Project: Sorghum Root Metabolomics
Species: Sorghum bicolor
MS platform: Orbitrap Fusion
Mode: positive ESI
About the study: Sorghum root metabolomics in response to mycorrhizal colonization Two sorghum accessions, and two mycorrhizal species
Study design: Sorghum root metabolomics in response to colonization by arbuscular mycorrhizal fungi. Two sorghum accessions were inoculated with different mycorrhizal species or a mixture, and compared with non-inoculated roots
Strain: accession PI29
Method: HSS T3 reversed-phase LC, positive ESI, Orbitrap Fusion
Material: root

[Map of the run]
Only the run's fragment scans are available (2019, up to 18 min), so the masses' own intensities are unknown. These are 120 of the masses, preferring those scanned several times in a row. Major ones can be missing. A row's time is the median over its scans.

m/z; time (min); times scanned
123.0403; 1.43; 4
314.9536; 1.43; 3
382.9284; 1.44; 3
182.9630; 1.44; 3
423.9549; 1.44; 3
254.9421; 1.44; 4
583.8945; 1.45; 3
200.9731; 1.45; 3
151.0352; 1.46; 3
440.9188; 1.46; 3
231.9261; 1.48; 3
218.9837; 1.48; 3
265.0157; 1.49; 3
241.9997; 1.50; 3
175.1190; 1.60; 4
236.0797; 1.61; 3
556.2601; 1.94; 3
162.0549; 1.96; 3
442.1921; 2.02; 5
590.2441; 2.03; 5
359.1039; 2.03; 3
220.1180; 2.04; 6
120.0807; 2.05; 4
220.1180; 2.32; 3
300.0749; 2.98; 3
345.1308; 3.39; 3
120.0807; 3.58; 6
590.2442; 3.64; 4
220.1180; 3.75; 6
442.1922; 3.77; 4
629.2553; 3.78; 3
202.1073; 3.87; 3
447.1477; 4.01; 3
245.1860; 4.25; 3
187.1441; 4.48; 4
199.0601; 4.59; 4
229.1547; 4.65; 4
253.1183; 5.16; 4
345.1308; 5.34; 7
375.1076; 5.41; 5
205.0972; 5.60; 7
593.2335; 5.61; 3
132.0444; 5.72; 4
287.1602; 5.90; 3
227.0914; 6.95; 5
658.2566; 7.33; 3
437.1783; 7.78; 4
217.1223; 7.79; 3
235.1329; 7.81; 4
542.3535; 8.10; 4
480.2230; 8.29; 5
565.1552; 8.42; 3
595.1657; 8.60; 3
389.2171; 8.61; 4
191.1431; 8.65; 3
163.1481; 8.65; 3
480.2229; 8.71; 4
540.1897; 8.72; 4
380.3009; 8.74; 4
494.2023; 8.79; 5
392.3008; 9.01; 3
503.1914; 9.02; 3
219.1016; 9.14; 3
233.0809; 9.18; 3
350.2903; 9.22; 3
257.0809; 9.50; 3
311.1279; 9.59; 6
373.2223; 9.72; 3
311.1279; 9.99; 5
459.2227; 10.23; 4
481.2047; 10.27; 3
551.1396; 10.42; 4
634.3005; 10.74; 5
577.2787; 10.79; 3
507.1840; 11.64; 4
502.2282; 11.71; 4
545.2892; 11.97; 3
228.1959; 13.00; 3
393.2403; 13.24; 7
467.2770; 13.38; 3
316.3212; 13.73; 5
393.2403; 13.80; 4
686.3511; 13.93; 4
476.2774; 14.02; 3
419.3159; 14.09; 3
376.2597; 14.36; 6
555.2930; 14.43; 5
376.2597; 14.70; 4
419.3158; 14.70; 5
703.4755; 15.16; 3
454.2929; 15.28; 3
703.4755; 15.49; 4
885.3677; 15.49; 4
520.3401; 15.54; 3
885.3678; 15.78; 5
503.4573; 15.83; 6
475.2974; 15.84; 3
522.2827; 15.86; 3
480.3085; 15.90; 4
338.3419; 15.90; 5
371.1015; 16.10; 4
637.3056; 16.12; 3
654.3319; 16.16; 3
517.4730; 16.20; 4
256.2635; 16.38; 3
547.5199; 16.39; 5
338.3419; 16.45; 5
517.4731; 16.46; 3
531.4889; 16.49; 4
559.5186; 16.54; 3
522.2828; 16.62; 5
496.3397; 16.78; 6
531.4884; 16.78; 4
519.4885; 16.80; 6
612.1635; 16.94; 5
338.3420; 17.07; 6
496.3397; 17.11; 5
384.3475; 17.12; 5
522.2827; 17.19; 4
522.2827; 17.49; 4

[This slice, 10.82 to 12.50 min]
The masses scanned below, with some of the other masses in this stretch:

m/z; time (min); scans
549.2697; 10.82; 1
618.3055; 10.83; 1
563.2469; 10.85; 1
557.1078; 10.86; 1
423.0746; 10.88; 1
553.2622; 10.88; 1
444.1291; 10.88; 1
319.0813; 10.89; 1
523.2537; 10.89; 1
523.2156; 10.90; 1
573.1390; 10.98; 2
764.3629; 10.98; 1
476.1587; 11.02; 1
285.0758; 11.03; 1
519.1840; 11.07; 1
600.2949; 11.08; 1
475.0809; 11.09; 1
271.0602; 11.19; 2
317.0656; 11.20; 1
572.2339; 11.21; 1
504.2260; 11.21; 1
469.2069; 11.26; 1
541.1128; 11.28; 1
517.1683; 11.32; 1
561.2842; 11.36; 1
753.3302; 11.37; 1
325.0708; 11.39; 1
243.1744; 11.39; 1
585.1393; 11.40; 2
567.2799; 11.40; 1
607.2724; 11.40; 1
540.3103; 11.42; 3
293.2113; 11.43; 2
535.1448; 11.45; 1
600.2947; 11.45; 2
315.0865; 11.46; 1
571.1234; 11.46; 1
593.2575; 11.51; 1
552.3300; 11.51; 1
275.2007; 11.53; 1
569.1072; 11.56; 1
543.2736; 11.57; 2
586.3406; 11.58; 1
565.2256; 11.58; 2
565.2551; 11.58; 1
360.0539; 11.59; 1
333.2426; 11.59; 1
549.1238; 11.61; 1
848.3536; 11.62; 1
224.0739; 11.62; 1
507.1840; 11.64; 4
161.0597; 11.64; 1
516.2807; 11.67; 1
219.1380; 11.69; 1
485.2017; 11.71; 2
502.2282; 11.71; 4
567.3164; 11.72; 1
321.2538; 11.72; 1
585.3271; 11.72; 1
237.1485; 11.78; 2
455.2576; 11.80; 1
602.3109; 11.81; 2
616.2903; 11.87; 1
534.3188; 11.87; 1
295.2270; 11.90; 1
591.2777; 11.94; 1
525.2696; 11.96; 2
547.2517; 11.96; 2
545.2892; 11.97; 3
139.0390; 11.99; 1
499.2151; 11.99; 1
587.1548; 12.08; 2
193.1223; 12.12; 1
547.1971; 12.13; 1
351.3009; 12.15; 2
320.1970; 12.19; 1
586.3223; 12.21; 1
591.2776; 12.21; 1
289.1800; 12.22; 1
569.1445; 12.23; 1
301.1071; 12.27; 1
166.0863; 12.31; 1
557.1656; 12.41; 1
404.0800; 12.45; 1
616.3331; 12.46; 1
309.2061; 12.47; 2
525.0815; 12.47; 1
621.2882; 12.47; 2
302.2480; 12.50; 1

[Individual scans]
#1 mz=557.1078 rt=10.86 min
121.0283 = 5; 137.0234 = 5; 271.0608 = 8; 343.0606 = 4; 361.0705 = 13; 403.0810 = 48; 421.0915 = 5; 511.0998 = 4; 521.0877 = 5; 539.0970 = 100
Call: Likely formula C30H20O11 ([M+H]+, ion C30H21O11+).

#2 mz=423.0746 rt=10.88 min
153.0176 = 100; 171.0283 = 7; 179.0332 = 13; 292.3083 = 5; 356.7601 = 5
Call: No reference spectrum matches. Ranked ion formulas (unconfirmed): C19H19O9S+, score 0.84. Assuming C19H19O9S+: peaks explained: 179.0332 C9H7O4+, 171.0283 C7H7O5+, 153.0176 C7H5O4+.

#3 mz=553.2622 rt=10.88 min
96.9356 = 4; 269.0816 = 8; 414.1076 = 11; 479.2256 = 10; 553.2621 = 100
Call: Ion formula probably C26H42NaO11+.

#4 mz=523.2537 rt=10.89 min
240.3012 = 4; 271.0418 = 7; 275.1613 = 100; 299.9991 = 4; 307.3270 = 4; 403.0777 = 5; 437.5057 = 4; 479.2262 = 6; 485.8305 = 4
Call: Ion formula probably C27H39O10+. This ion alone may not settle the call. Much of the strong signal is not assigned to this ion.

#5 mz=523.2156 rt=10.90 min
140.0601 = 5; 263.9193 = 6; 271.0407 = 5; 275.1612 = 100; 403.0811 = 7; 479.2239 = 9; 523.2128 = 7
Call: Ion formula probably C24H36NaO11+.
Peaks:
- 523.2128 precursor
- 479.2239 C23H36NaO9+ (CO2 lost)
- 275.1612 C15H24NaO3+
- 271.0407 C9H12NaO8+

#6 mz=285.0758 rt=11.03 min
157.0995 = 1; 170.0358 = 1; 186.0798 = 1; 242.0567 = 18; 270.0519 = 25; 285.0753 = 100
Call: Likely formula C16H12O5 ([M+H]+, ion C16H13O5+).
Peaks:
- 285.0753 precursor
- 270.0519 C15H10O5+•
- 242.0567 C14H10O4+•
Chance of each structure:
- Acacetin, COc1ccc(-c2cc(=O)c3c(O)cc(O)cc3o2)cc1 as [M+H]+ 0.17
- 2-(3-hydroxy-4-methoxyphenyl)chromenylium-5,7-diol, COc1ccc(-c2ccc3c(O)cc(O)cc3[o+]2)cc1O as [M]+ 0.09
- other 0.74

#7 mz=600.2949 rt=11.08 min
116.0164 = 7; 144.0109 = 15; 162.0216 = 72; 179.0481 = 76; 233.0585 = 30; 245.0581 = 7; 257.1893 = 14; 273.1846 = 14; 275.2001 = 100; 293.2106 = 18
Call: Likely formula C28H45N3O9S ([M+H]+, ion C28H46N3O9S+). Class: Carboxylic acids and derivatives.
Peaks:
- 293.2106 C18H29O3+
- 275.2001 C18H27O2+
- 273.1846 C18H25O2+
- 257.1893 C18H25O+
- 162.0216 C5H8NO3S+
- 144.0109 C5H6NO2S+
- 116.0164 C4H6NOS+

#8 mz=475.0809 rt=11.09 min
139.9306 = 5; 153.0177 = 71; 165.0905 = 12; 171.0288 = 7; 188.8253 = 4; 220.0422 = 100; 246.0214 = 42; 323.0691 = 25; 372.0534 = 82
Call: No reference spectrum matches. Ranked ion formulas (unconfirmed): C15H20N2NaO14+, score 0.10. By mass alone: 165.0905 C10H13O2+.

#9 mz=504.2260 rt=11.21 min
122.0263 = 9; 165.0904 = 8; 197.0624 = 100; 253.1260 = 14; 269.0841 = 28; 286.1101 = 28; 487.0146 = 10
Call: Ion formula probably C23H38NO9S+.
Peaks:
- 286.1101 C13H20NO4S+
- 197.0624 C10H13O2S+
- 165.0904 C10H13O2+
- 122.0263 C3H8NO2S+

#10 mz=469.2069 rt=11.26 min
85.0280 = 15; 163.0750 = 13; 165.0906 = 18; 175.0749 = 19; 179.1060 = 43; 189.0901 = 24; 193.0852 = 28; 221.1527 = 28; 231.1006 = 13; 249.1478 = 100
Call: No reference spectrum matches. No confident formula. By mass alone: 165.0906 C10H13O2+, 85.0280 C4H5O2+.

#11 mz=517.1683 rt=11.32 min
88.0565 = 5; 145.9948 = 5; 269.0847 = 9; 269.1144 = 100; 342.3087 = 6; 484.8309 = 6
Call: Ion formula probably C24H30NaO11+. A better scan would help confirm this.
Peaks:
- 269.1144 C15H18NaO3+
- 269.0847 C9H17O9+

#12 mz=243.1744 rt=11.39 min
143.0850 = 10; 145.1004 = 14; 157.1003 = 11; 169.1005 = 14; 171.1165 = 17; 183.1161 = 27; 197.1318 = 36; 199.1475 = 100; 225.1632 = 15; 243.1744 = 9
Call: Ion formula C17H23O+; adduct and structure open.
Peaks:
- 243.1744 precursor
- 225.1632 C17H21+ (H2O lost)
- 199.1475 C15H19+ (C2H4O lost)
- 197.1318 C15H17+ (C2H6O lost)
- 183.1161 C14H15+ (C3H8O lost)
- 171.1165 C13H15+ (C4H8O lost)
- 169.1005 C13H13+ (C4H10O lost)
- 157.1003 C12H13+ (C5H10O lost)
- 145.1004 C11H13+ (C6H10O lost)
- 143.0850 C11H11+

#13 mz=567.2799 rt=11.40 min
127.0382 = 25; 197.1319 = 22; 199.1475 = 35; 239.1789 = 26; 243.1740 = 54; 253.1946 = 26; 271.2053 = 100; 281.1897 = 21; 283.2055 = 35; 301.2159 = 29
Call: Ion formula C29H43O11+; adduct and structure open.
Peaks:
- 301.2159 C20H29O2+
- 281.1897 C20H25O+
- 271.2053 C19H27O+
- 253.1946 C19H25+
- 243.1740 C17H23O+
- 239.1789 C18H23+
- 199.1475 C15H19+
- 197.1319 C15H17+
- 127.0382 C6H7O3+

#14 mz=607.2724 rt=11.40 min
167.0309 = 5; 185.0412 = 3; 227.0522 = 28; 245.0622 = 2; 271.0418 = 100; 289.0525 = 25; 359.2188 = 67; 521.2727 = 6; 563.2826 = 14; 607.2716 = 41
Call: Likely formula C29H44O12 ([M+Na]+, ion C29H44NaO12+). Class: Prenol lipids.
Peaks:
- 607.2716 precursor
- 521.2727 C28H41O9+ (CH3NaO3 lost)
- 359.2188 C20H32NaO4+
- 289.0525 C9H14NaO9+
- 271.0418 C9H12NaO8+
- 227.0522 C8H12NaO6+
- 167.0309 C6H8NaO4+

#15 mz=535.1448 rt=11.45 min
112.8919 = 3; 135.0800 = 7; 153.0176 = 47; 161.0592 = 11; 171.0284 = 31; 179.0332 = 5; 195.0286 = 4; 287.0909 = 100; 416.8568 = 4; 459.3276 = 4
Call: Likely formula C25H26O13 ([M+H]+, ion C25H27O13+). Class: Flavonoids.
Peaks:
- 287.0909 C16H15O5+
- 179.0332 C9H7O4+
- 171.0284 C7H7O5+
- 161.0592 C10H9O2+
- 153.0176 C7H5O4+
- 135.0800 C9H11O+
Chance of each structure for C25H26O13 [M+H]+:
- COc1ccc(C2CC(=O)c3c(O)cc(OC4OC(COC(=O)CC(=O)O)C(O)C(O)C4O)cc3O2)cc1 (in silico) 0.21
- other 0.79

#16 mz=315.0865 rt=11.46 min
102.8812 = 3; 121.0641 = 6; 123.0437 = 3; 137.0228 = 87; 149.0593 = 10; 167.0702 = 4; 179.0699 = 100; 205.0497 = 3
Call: Likely formula C17H14O6 ([M+H]+, ion C17H15O6+).
Peaks:
- 179.0699 C10H11O3+
- 167.0702 C9H11O3+
- 149.0593 C9H9O2+
- 137.0228 C7H5O3+
- 121.0641 C8H9O+

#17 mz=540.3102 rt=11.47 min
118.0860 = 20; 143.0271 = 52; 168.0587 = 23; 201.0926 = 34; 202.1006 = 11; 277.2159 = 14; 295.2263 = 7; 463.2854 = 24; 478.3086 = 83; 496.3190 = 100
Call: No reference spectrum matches. Ranked ion formulas (unconfirmed): C27H46N3O6S+, score 0.10. Neutral losses: CO2 to 496.3190. By mass alone: 118.0860 C5H12NO2+.

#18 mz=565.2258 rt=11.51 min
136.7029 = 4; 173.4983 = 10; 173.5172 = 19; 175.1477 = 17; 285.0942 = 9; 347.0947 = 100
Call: Likely formula C26H38O12 ([M+Na]+, ion C26H38NaO12+).
Peaks:
- 347.0947 C14H19O10+
- 285.0942 C11H18NaO7+
- 175.1477 C13H19+

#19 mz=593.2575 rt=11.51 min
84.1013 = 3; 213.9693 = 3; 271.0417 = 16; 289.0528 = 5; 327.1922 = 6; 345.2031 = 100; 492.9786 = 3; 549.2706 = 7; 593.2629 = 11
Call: Likely formula C28H42O12 ([M+Na]+, ion C28H42NaO12+).
Peaks:
- 345.2031 C19H30NaO4+
- 327.1922 C19H28NaO3+
- 271.0417 C9H12NaO8+

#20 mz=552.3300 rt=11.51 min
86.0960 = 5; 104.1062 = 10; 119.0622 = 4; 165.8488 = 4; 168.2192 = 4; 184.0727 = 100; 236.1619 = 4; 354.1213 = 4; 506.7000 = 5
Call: A weak lead: LPC 18:2;O2, C26H50NO9P, [M+H]+.
Peaks:
- 184.0727 C5H15NO4P+
- 104.1062 C5H14NO+
- 86.0960 C5H12N+

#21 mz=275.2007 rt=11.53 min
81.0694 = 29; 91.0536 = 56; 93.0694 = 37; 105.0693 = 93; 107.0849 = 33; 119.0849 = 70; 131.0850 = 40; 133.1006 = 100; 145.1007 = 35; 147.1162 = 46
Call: Ion formula C18H27O2+; adduct and structure open. Class: Fatty Acyls.
Peaks:
- 147.1162 C11H15+
- 145.1007 C11H13+
- 133.1006 C10H13+
- 131.0850 C10H11+
- 119.0849 C9H11+
- 107.0849 C8H11+
- 105.0693 C8H9+
- 93.0694 C7H9+
- 91.0536 C7H7+
- 81.0694 C6H9+

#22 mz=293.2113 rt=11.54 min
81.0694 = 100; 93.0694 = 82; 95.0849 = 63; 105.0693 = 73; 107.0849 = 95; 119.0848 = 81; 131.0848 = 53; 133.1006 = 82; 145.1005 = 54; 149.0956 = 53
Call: Ion formula C18H29O3+; adduct and structure open.
Peaks:
- 149.0956 C10H13O+
- 145.1005 C11H13+
- 133.1006 C10H13+
- 131.0848 C10H11+
- 119.0848 C9H11+
- 107.0849 C8H11+
- 105.0693 C8H9+
- 95.0849 C7H11+
- 93.0694 C7H9+
- 81.0694 C6H9+

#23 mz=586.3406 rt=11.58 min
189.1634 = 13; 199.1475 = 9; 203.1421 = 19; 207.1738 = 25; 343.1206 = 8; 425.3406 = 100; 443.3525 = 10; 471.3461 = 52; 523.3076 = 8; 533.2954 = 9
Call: Likely formula C30H48O8S ([M+NH4]+, ion C30H52NO8S+). Class: Prenol lipids.
Peaks:
- 523.3076 C29H47O6S+ (CH5NO2 lost)
- 425.3406 C29H45O2+
- 207.1738 C14H23O+
- 203.1421 C14H19O+
- 199.1475 C15H19+
- 189.1634 C14H21+

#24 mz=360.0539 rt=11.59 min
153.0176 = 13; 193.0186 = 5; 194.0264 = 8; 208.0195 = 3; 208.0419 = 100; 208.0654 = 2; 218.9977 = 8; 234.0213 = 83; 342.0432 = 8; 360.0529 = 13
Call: Likely formula C17H13NO6S ([M+H]+, ion C17H14NO6S+).
Peaks:
- 360.0529 precursor
- 234.0213 C11H8NO3S+
- 208.0419 C10H10NO2S+
- 194.0264 C9H8NO2S+
- 153.0176 C7H5O4+

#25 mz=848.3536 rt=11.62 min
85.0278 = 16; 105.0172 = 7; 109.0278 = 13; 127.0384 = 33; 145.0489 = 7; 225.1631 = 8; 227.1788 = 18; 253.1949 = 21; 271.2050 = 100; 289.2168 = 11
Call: Likely formula C38H54O20 ([M+NH4]+, ion C38H58NO20+).
Peaks:
- 271.2050 C19H27O+
- 253.1949 C19H25+
- 227.1788 C17H23+
- 225.1631 C17H21+
- 145.0489 C6H9O4+
- 127.0384 C6H7O3+
- 109.0278 C6H5O2+
- 105.0172 C3H5O4+
- 85.0278 C4H5O2+

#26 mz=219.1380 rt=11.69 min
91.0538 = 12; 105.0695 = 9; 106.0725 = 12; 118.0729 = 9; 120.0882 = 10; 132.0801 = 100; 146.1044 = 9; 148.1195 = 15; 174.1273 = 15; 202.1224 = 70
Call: Ion formula C14H19O2+; adduct and structure open. A better scan would help confirm this. Much of the strong signal is not assigned to this ion.

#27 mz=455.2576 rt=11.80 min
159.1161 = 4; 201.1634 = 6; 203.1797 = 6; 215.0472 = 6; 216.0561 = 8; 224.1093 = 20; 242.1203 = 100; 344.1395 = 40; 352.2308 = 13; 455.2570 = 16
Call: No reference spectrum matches. Ranked ion formulas (unconfirmed): C23H39N2O5S+, score 0.40.

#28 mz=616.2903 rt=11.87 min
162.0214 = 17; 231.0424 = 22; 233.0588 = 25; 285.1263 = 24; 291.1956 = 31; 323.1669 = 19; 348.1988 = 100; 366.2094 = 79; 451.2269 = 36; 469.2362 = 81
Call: Ion formula probably C28H46N3O10S+.
Peaks:
- 469.2362 C26H35N3O3S+•
- 451.2269 C19H35N2O10+
- 323.1669 C18H27O3S+
- 162.0214 C5H8NO3S+

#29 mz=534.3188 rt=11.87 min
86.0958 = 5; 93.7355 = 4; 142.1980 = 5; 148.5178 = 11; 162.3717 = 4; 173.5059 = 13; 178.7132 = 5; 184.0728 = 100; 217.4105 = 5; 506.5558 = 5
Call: Probably PC 18:2, C26H48NO8P, as [M+H]+.
Peaks:
- 184.0728 C5H15NO4P+
- 86.0958 C5H12N+

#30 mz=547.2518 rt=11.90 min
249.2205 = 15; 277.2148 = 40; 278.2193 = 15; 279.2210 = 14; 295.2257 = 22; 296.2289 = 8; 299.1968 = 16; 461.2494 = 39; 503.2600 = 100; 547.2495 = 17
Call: Ion formula probably C27H40NaO10+.
Peaks:
- 547.2495 precursor
- 503.2600 C26H40NaO8+ (CO2 lost)
- 461.2494 C24H38NaO7+ (C3H2O3 lost)
- 299.1968 C18H28NaO2+
- 295.2257 C18H31O3+
- 277.2148 C18H29O2+
- 249.2205 C17H29O+

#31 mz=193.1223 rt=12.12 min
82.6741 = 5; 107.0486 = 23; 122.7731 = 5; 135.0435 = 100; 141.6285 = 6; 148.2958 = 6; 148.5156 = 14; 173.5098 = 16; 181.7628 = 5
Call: Ion formula C12H17O2+; adduct and structure open.
Peaks:
- 135.0435 C8H7O2+ (C4H10 lost)
- 107.0486 C7H7O+ (C5H10O lost)

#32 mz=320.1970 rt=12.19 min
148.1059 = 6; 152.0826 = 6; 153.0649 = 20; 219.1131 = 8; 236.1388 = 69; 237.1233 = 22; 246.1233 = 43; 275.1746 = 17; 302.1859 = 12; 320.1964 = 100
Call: Likely formula C17H25N3O3 ([M+H]+, ion C17H26N3O3+).
Peaks:
- 320.1964 precursor
- 302.1859 C17H24N3O2+ (H2O lost)
- 275.1746 C16H23N2O2+ (CH3NO lost)
- 246.1233 C13H16N3O2+ (C4H10O lost)
- 237.1233 C12H17N2O3+ (C5H9N lost)
- 236.1388 C12H18N3O2+ (C5H8O lost)
- 153.0649 C7H9N2O2+

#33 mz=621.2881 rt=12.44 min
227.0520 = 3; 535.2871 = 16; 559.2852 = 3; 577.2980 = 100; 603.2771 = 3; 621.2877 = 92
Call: Likely formula C30H46O12 ([M+Na]+, ion C30H46NaO12+).

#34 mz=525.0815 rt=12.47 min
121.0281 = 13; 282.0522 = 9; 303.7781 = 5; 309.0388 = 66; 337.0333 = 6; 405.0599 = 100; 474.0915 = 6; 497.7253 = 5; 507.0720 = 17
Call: Likely formula C29H16O10 ([M+H]+, ion C29H17O10+).

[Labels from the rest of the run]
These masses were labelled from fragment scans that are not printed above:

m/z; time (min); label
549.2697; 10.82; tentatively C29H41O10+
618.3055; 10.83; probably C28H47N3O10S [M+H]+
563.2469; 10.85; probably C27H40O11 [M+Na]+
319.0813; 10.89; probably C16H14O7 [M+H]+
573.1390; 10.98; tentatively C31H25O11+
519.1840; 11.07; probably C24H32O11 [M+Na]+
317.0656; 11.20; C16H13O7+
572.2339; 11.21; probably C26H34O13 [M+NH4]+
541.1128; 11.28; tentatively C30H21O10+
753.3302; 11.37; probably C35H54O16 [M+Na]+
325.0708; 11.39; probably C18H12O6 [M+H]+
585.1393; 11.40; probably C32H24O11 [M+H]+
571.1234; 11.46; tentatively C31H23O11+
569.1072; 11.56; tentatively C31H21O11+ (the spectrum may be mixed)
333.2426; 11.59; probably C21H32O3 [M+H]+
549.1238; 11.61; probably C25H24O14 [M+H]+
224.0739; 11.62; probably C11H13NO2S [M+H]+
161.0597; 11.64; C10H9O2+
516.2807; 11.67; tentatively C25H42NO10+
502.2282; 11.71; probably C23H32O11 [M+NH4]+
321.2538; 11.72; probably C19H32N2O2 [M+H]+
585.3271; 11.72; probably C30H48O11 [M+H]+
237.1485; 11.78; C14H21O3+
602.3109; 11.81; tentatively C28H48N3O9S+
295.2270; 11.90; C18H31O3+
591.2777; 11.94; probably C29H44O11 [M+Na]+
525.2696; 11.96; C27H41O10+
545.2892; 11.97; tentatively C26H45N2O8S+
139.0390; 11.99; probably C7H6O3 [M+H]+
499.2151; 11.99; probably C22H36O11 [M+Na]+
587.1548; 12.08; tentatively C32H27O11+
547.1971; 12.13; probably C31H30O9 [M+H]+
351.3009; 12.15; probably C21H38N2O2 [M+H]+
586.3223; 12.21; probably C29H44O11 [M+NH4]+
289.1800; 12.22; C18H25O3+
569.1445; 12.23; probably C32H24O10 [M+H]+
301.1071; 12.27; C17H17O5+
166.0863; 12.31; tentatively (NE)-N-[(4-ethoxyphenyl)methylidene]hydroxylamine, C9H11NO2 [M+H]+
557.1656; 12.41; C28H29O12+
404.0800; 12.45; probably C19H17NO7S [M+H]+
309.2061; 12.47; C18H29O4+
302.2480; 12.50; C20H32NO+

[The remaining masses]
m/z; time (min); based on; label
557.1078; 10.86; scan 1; probably C30H20O11 [M+H]+
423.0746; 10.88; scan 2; unassigned
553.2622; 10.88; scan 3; tentatively C26H42NaO11+
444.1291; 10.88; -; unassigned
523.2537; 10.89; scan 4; tentatively C27H39O10+ (the spectrum may be mixed)
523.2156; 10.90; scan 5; tentatively C24H36NaO11+
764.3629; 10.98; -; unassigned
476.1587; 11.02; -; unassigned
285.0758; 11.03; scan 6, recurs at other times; probably C16H12O5 [M+H]+ (perhaps background, or a peak's tail)
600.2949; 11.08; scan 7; probably C28H45N3O9S [M+H]+
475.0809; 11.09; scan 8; unassigned
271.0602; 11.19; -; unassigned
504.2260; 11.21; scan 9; tentatively C23H38NO9S+
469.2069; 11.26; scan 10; unassigned
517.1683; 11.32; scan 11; tentatively C24H30NaO11+
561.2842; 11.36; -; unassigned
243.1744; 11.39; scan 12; C17H23O+
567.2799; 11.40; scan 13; C29H43O11+
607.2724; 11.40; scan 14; probably C29H44O12 [M+Na]+
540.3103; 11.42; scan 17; unassigned
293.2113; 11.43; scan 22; C18H29O3+
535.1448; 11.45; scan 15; probably C25H26O13 [M+H]+
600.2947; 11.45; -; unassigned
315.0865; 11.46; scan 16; probably C17H14O6 [M+H]+
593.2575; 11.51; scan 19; probably C28H42O12 [M+Na]+
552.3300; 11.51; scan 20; tentatively LPC 18:2;O2, C26H50NO9P [M+H]+
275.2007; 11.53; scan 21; C18H27O2+
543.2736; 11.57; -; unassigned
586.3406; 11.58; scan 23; probably C30H48O8S [M+NH4]+
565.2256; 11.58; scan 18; probably C26H38O12 [M+Na]+
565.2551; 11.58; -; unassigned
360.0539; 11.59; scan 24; probably C17H13NO6S [M+H]+
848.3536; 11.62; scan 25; probably C38H54O20 [M+NH4]+
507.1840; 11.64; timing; probably [M+Na]+ of the molecule that gives 502.2282 (C23H32O11)
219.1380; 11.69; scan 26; probably C14H19O2+ (the spectrum may be mixed)
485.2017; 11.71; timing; probably [M+H]+ of the molecule that gives 502.2282 (C23H32O11)
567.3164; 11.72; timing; probably [M+H-H2O]+ of the molecule that gives 585.3271 (C30H48O11)
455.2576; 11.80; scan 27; unassigned
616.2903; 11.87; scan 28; tentatively C28H46N3O10S+
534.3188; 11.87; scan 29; likely PC 18:2, C26H48NO8P [M+H]+
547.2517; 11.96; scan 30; tentatively C27H40NaO10+
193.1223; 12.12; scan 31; C12H17O2+
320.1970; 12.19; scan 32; probably C17H25N3O3 [M+H]+
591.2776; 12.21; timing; probably [M+Na]+ of the molecule that gives 586.3223 (C29H44O11)
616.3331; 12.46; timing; probably [M+NH4]+ of the molecule that gives 621.2882 (C30H46O12)
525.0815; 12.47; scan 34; probably C29H16O10 [M+H]+
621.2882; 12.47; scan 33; probably C30H46O12 [M+Na]+

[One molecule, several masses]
- At 11.71 min, 3 masses probably come from one molecule, C23H32O11: 502.2282 [M+NH4]+, 485.2017 [M+H]+ and 507.1840 [M+Na]+.
- At 11.72 min, 2 masses probably come from one molecule, C30H48O11: 585.3271 [M+H]+ and 567.3164 [M+H-H2O]+.
- At 12.21 min, 2 masses probably come from one molecule, C29H44O11: 586.3223 [M+NH4]+ and 591.2776 [M+Na]+.
- At 12.47 min, 2 masses probably come from one molecule, C30H46O12: 621.2882 [M+Na]+ and 616.3331 [M+NH4]+.